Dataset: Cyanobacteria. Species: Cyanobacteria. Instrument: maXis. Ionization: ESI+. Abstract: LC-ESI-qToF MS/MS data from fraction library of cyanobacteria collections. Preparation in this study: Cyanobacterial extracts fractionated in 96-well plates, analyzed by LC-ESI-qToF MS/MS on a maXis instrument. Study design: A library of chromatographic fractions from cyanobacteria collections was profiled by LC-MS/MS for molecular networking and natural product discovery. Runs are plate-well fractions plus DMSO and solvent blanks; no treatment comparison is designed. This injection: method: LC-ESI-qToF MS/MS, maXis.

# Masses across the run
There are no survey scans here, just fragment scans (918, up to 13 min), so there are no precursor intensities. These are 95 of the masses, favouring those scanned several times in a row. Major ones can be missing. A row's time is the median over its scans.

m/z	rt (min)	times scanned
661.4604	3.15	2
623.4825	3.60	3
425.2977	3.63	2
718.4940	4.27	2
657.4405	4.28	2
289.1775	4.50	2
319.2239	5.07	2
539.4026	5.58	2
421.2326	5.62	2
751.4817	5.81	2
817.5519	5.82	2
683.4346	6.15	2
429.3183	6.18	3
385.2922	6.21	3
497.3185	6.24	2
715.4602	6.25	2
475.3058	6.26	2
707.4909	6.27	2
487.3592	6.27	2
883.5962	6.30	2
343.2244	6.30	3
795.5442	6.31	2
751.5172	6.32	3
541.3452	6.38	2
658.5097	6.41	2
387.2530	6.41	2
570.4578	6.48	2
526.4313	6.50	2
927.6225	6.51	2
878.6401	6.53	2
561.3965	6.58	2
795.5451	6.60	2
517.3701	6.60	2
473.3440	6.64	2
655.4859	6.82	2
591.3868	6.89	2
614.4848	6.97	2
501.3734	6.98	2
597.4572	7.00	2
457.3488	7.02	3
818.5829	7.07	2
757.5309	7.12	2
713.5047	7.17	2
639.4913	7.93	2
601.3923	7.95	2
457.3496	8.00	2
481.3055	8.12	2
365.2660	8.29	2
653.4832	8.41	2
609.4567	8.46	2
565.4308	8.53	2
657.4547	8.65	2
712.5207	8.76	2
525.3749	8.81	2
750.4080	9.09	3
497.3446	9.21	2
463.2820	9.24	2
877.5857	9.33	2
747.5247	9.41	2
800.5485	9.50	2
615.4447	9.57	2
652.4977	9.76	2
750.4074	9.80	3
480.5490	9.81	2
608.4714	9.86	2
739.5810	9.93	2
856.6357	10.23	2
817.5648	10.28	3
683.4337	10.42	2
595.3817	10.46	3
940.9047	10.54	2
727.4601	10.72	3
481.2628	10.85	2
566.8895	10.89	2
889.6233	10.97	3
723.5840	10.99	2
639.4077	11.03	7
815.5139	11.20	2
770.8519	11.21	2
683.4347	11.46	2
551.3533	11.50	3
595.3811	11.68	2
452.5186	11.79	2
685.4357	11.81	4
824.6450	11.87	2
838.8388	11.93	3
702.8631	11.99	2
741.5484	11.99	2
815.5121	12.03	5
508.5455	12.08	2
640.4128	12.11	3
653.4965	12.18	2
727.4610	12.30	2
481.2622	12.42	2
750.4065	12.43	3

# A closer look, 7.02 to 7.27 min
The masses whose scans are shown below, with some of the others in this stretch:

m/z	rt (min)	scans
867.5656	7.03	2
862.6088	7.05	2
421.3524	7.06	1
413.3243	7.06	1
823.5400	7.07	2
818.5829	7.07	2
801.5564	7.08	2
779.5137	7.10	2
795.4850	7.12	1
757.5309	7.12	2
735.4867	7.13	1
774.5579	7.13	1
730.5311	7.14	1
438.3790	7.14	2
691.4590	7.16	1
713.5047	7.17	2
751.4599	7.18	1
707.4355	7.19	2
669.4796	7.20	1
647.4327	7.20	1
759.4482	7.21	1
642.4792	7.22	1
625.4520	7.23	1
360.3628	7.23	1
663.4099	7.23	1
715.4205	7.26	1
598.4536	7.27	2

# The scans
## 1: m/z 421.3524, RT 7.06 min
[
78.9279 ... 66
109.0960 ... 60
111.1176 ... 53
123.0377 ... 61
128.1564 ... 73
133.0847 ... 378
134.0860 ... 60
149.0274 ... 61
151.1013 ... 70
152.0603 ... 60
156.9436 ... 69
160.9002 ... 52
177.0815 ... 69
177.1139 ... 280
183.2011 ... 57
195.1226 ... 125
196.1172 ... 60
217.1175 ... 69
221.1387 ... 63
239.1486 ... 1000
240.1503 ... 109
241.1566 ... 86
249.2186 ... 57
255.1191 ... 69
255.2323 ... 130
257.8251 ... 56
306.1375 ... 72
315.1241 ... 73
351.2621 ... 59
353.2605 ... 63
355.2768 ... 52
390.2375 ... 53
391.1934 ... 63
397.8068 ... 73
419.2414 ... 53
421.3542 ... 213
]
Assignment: Tentative composition C23H49O6+.
Peak formulas, by exact mass: 111.1176: C8H15+; 195.1226: C8H19O5+; 239.1486: C10H23O6+; 421.3542: C23H49O6+ precursor

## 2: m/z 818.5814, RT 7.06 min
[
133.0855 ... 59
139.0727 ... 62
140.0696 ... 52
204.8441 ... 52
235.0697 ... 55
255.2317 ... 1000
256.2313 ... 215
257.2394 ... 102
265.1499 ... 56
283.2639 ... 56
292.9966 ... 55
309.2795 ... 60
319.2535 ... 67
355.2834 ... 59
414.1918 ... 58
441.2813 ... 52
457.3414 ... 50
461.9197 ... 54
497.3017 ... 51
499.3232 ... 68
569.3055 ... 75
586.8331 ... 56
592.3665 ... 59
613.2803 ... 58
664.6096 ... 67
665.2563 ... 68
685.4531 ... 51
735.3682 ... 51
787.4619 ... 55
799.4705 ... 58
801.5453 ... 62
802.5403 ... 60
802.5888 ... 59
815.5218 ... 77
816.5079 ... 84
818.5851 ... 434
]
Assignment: Tentatively CCCCCCCCCCCCCC(=O)OCCOCCOCCOCCOCCOCCOCCOCCOCCOCCOCCOCCOCCO or a related isomer (C40H80O15, [M+NH4]+). This scan alone may not settle the call.
Peak formulas, by exact mass: 133.0855: C6H13O3+; 255.2317: C16H31O2+; 283.2639: C18H35O2+; 309.2795: C20H37O2+; 355.2834: C21H39O4+; 818.5851: C40H84NO15+ precursor

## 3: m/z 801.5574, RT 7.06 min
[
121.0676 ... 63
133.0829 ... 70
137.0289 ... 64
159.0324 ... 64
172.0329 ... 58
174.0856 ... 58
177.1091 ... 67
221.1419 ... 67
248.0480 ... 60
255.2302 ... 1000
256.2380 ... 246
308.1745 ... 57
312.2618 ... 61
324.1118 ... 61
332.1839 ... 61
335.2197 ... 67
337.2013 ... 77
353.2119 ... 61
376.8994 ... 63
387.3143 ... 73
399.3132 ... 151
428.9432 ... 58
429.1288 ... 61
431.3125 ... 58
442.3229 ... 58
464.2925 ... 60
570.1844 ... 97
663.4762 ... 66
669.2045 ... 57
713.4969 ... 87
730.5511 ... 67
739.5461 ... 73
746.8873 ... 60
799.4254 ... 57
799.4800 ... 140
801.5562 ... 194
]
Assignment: Appears at about the same time as scan 2, and together they fit one molecule, C40H80O15, as [M+NH4]+ there and [M+H]+ here. That would make the ion C40H81O15+.
Peak formulas, by exact mass: 255.2302: C16H31O2+; 335.2197: C20H31O4+; 337.2013: C19H29O5+; 353.2119: C23H29O3+; 387.3143: C22H43O5+; 399.3132: C23H43O5+; 431.3125: C27H43O4+; 713.4969: C36H73O13+; 801.5562: C40H81O15+ precursor

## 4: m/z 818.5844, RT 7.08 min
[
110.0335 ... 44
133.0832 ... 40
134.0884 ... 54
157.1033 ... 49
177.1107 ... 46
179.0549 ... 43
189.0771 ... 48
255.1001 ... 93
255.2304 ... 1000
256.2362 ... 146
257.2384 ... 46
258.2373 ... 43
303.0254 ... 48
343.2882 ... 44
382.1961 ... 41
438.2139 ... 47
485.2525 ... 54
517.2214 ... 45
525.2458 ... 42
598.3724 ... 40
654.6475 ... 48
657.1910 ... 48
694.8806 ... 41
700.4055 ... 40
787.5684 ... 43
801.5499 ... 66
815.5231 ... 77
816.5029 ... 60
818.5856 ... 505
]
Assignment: Likely CCCCCCCCCCCCCC(=O)OCCOCCOCCOCCOCCOCCOCCOCCOCCOCCOCCOCCOCCO or a close isomer (C40H80O15, [M+NH4]+). Class: Fatty Acyls. This scan alone may not settle the call.
Peak formulas, by exact mass: 177.1107: C8H17O4+; 179.0549: C6H11O6+; 189.0771: C8H13O5+; 255.1001: C16H15O3+; 255.2304: C16H31O2+; 438.2139: C22H32NO8+; 801.5499: C40H81O15+; 818.5856: C40H84NO15+ precursor

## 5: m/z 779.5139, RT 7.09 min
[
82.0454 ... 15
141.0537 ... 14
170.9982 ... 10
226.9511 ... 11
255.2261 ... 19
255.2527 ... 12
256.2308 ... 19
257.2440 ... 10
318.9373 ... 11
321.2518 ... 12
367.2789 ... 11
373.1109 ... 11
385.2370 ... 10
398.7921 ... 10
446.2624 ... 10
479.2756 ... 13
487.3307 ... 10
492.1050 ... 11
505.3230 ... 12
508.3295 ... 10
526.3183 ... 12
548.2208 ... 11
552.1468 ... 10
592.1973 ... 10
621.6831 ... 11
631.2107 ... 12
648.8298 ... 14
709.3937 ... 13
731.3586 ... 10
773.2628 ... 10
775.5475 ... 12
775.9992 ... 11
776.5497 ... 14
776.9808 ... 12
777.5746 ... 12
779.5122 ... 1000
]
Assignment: Tentative composition C38H76NaO14+. This ion alone may not settle the call.

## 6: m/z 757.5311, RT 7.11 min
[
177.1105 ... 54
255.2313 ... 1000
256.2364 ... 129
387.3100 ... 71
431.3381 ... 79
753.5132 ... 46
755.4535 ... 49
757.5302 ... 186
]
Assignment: Tentative composition C38H77O14+.
Chance of each structure for C38H76O14 [M+H]+: CCCCCCCCCCCCCC(=O)OCCOCCOCCOCCOCCOCCOCCOCCOCCOCCOCCOCCO, p=0.13; none of these, p=0.87
Peak formulas, by exact mass: 177.1105: C8H17O4+; 255.2313: C16H31O2+; 387.3100: C22H43O5+; 431.3381: C24H47O6+; 757.5302: C38H77O14+ precursor

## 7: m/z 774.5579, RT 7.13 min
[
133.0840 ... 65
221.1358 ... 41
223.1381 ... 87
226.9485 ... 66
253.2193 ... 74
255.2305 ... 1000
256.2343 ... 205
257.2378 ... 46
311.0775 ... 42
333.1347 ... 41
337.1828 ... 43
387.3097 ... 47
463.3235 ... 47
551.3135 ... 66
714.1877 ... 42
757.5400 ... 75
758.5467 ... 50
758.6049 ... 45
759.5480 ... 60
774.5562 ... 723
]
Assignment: Tentative composition C38H80NO14+. This ion alone may not settle the call.
Peak formulas, by exact mass: 133.0840: C6H13O3+; 221.1358: C10H21O5+; 255.2305: C16H31O2+; 311.0775: C14H15O8+; 333.1347: C18H21O6+; 387.3097: C22H43O5+; 774.5562: C38H80NO14+ precursor

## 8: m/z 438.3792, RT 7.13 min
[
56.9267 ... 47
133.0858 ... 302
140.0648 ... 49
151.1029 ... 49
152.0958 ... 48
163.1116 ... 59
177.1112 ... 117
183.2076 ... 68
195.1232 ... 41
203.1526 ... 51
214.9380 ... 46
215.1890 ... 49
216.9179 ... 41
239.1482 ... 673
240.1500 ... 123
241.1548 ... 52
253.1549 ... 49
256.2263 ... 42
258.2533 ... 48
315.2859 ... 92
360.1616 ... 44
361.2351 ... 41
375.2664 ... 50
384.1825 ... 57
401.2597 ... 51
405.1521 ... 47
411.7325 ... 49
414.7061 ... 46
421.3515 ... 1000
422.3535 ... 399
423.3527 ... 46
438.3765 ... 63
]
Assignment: Likely formula C23H48O6 ([M+NH4]+, ion C23H52NO6+). Class: Organooxygen compounds.
Chance of each structure for C23H48O6 [M+NH4]+: 2-[2-[2-[2-(2-tridecoxyethoxy)ethoxy]ethoxy]ethoxy]ethanol, CCCCCCCCCCCCCOCCOCCOCCOCCOCCO, p=0.37; CCCCCCCCCCC(C)COCCOCCOCCOCCOCCO (in silico), p=0.03; none of these, p=0.60
Peak formulas, by exact mass: 163.1116: C11H15O+; 195.1232: C8H19O5+; 239.1482: C10H23O6+; 421.3515: C23H49O6+; 438.3765: C23H52NO6+ precursor

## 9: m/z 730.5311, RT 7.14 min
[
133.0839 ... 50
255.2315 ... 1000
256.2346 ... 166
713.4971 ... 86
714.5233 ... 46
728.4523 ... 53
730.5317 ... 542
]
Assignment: Tentatively CCCCCCCCCCCCCC(=O)OCCOCCOCCOCCOCCOCCOCCOCCOCCOCCOCCO or a related isomer (C36H72O13, [M+NH4]+). This scan alone may not settle the call.
Peak formulas, by exact mass: 255.2315: C16H31O2+; 713.4971: C36H73O13+; 730.5317: C36H76NO13+ precursor

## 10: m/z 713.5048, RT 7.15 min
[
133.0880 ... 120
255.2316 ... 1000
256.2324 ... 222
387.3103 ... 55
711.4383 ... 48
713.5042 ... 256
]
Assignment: Elutes with scan 9, and together they fit one molecule, C36H72O13, as [M+NH4]+ there and [M+H]+ here. The ion is then C36H73O13+.
Chance of each structure for C36H72O13 [M+H]+: CCCCCCCCCCCCCC(=O)OCCOCCOCCOCCOCCOCCOCCOCCOCCOCCOCCO, p=0.20; none of these, p=0.80
Peak formulas, by exact mass: 255.2316: C16H31O2+; 387.3103: C22H43O5+; 713.5042: C36H73O13+ precursor

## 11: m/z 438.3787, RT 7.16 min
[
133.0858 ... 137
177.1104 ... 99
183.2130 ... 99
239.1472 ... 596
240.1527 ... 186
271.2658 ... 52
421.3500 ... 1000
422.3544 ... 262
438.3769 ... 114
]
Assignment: Likely formula C23H48O6 ([M+NH4]+, ion C23H52NO6+). Class: Organooxygen compounds.
Chance of each structure for C23H48O6 [M+NH4]+: 2-[2-[2-[2-(2-tridecoxyethoxy)ethoxy]ethoxy]ethoxy]ethanol, CCCCCCCCCCCCCOCCOCCOCCOCCOCCO, p=0.37; CCCCCCCCCCC(C)COCCOCCOCCOCCOCCO (in silico), p=0.03; none of these, p=0.60
Peak formulas, by exact mass: 239.1472: C10H23O6+; 421.3500: C23H49O6+; 438.3769: C23H52NO6+ precursor

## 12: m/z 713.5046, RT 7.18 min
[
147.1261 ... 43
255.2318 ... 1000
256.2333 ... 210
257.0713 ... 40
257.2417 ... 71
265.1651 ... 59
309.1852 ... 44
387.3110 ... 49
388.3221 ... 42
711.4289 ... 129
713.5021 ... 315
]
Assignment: Comes out with scan 9, and together they fit one molecule, C36H72O13, as [M+NH4]+ there and [M+H]+ here. That would make the ion C36H73O13+.
Peak formulas, by exact mass: 255.2318: C16H31O2+; 265.1651: C12H25O6+; 309.1852: C21H25O2+; 387.3110: C22H43O5+; 713.5021: C36H73O13+ precursor

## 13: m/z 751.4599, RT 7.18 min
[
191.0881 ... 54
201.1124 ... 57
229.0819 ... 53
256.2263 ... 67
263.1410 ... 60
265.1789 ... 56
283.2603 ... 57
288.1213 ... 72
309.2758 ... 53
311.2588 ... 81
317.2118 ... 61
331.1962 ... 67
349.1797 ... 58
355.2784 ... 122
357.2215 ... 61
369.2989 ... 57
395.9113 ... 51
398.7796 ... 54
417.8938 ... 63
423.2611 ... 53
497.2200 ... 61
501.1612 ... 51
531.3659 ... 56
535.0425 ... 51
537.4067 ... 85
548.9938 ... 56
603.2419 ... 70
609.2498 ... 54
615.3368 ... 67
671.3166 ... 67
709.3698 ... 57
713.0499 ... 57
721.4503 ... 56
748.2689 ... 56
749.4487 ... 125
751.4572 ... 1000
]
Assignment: Comes out with scan 9, and together they fit one molecule, C36H72O13, as [M+NH4]+ there and [M+K]+ here. The ion is then C36H72KO13+.

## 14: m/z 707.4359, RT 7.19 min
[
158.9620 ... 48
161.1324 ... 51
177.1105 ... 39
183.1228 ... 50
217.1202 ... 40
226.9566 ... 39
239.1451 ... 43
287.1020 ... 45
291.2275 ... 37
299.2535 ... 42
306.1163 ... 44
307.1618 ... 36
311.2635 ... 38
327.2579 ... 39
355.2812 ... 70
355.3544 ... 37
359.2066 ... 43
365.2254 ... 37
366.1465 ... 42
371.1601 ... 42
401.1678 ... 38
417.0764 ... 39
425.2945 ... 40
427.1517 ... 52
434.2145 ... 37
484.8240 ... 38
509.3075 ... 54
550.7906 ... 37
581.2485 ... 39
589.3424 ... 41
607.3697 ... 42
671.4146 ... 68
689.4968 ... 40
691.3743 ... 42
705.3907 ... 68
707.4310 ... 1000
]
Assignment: Composition C34H68KO12+; not identified further. This ion alone may not settle the call.

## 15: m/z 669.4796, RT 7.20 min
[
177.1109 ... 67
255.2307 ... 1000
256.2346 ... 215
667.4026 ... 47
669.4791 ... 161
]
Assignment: Likely formula C34H68O12 ([M+H]+, ion C34H69O12+). Class: Fatty Acyls.
Chance of each structure for C34H68O12 [M+H]+: CCCCCCCCCCCCCC(=O)OCCOCCOCCOCCOCCOCCOCCOCCOCCOCCO, p=0.46; none of these, p=0.54
Peak formulas, by exact mass: 177.1109: C8H17O4+; 255.2307: C16H31O2+; 669.4791: C34H69O12+ precursor

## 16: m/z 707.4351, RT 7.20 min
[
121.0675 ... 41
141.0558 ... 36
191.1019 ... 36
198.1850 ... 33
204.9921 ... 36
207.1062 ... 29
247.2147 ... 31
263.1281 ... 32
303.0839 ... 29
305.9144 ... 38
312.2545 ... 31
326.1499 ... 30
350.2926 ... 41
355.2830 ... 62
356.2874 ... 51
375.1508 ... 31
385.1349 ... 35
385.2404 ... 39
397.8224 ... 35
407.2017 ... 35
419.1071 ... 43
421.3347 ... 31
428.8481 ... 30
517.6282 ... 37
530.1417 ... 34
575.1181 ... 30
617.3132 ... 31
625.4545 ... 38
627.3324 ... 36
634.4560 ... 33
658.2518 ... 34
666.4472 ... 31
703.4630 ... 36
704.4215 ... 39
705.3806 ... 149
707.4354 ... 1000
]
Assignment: Comes out with scan 15, and together they fit one molecule, C34H68O12, as [M+H]+ there and [M+K]+ here. So this ion is probably C34H68KO12+.

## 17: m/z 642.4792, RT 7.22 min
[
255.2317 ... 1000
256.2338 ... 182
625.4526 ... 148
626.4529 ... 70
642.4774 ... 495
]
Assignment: Likely CCCCCCCCCCCCCC(=O)OCCOCCOCCOCCOCCOCCOCCOCCOCCO or a close isomer (C32H64O11, [M+NH4]+). Class: Fatty Acyls.
Peak formulas, by exact mass: 255.2317: C16H31O2+; 625.4526: C32H65O11+; 626.4529: C31H64NO11+; 642.4774: C32H68NO11+ precursor

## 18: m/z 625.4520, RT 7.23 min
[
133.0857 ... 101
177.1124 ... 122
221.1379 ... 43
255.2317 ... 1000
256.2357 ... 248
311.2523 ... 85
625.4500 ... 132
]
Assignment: Comes out with scan 17, and the two masses fit one molecule, C32H64O11, as [M+NH4]+ there and [M+H]+ here. That would make the ion C32H65O11+.
Peak formulas, by exact mass: 133.0857: C6H13O3+; 177.1124: C8H17O4+; 221.1379: C10H21O5+; 255.2317: C16H31O2+; 625.4500: C32H65O11+ precursor

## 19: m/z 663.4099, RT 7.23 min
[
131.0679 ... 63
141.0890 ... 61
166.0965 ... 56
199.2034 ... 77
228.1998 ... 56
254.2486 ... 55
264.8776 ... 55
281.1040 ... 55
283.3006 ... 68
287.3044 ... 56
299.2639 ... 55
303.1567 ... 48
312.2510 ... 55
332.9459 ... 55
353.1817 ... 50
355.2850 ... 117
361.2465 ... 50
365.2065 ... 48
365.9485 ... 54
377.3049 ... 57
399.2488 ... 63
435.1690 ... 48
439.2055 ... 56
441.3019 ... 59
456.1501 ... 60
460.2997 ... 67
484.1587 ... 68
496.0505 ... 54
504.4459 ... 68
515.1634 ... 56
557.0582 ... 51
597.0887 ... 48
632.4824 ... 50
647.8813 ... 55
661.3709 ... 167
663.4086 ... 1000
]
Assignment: Comes out with scan 17, and together they fit one molecule, C32H64O11, as [M+NH4]+ there and [M+K]+ here. The ion is then C32H64KO11+.

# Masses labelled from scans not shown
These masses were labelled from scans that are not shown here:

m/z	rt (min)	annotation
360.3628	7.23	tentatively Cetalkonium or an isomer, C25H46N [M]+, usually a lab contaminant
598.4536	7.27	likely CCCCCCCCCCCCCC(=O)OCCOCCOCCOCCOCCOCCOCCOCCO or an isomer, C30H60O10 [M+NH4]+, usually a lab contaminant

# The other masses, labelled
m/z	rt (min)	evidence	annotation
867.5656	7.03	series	probably an ethoxylated polymer, one of a series with steps of C2H4O
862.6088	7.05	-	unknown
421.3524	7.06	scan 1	tentatively C23H49O6+
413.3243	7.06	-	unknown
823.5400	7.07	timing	probably [M+Na]+ of the molecule that gives 818.5829 (C40H80O15), usually a lab contaminant
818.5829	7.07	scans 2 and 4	likely CCCCCCCCCCCCCC(=O)OCCOCCOCCOCCOCCOCCOCCOCCOCCOCCOCCOCCOCCO or an isomer, C40H80O15 [M+NH4]+, usually a lab contaminant
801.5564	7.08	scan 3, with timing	probably [M+H]+ of the molecule that gives 818.5829 (C40H80O15), usually a lab contaminant
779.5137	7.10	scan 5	tentatively C38H76NaO14+, in a PEG-type series, so probably a contaminant
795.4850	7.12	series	probably an ethoxylated polymer, one of a series with steps of C2H4O
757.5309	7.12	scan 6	tentatively C38H77O14+
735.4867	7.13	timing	probably [M+Na]+ of the molecule that gives 730.5311 (C36H72O13), usually a lab contaminant
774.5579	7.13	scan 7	tentatively C38H80NO14+
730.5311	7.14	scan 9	tentatively CCCCCCCCCCCCCC(=O)OCCOCCOCCOCCOCCOCCOCCOCCOCCOCCOCCO or an isomer, C36H72O13 [M+NH4]+, usually a lab contaminant
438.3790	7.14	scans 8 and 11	probably C23H48O6 [M+NH4]+, in a PEG-type series, so probably a contaminant
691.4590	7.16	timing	probably [M+Na]+ of the molecule that gives 669.4796 (C34H68O12)
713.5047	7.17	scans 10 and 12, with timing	probably [M+H]+ of the molecule that gives 730.5311 (C36H72O13), usually a lab contaminant
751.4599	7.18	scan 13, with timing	probably [M+K]+ of the molecule that gives 730.5311 (C36H72O13), usually a lab contaminant
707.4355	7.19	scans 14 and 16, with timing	probably [M+K]+ of the molecule that gives 669.4796 (C34H68O12)
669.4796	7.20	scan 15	probably C34H68O12 [M+H]+
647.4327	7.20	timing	probably [M+Na]+ of the molecule that gives 642.4792 (C32H64O11), usually a lab contaminant
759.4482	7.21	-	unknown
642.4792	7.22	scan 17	likely CCCCCCCCCCCCCC(=O)OCCOCCOCCOCCOCCOCCOCCOCCOCCO or an isomer, C32H64O11 [M+NH4]+, usually a lab contaminant
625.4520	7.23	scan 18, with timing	probably [M+H]+ of the molecule that gives 642.4792 (C32H64O11), usually a lab contaminant
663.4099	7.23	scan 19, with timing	probably [M+K]+ of the molecule that gives 642.4792 (C32H64O11), usually a lab contaminant
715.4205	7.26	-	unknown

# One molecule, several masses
- At 7.07 min, 3 masses probably come from one molecule, likely CCCCCCCCCCCCCC(=O)OCCOCCOCCOCCOCCOCCOCCOCCOCCOCCOCCOCCOCCO or an isomer (C40H80O15), usually a lab contaminant: 818.5829 [M+NH4]+, 801.5564 [M+H]+ and 823.5400 [M+Na]+.
- At 7.14 min, 4 masses probably come from one molecule, tentatively CCCCCCCCCCCCCC(=O)OCCOCCOCCOCCOCCOCCOCCOCCOCCOCCOCCO or an isomer (C36H72O13), usually a lab contaminant: 730.5311 [M+NH4]+, 713.5047 [M+H]+, 735.4867 [M+Na]+ and 751.4599 [M+K]+.
- At 7.20 min, 3 masses probably come from one molecule, C34H68O12: 669.4796 [M+H]+, 691.4590 [M+Na]+ and 707.4355 [M+K]+.
- At 7.22 min, 4 masses probably come from one molecule, likely CCCCCCCCCCCCCC(=O)OCCOCCOCCOCCOCCOCCOCCOCCOCCO or an isomer (C32H64O11), usually a lab contaminant: 642.4792 [M+NH4]+, 625.4520 [M+H]+, 647.4327 [M+Na]+ and 663.4099 [M+K]+.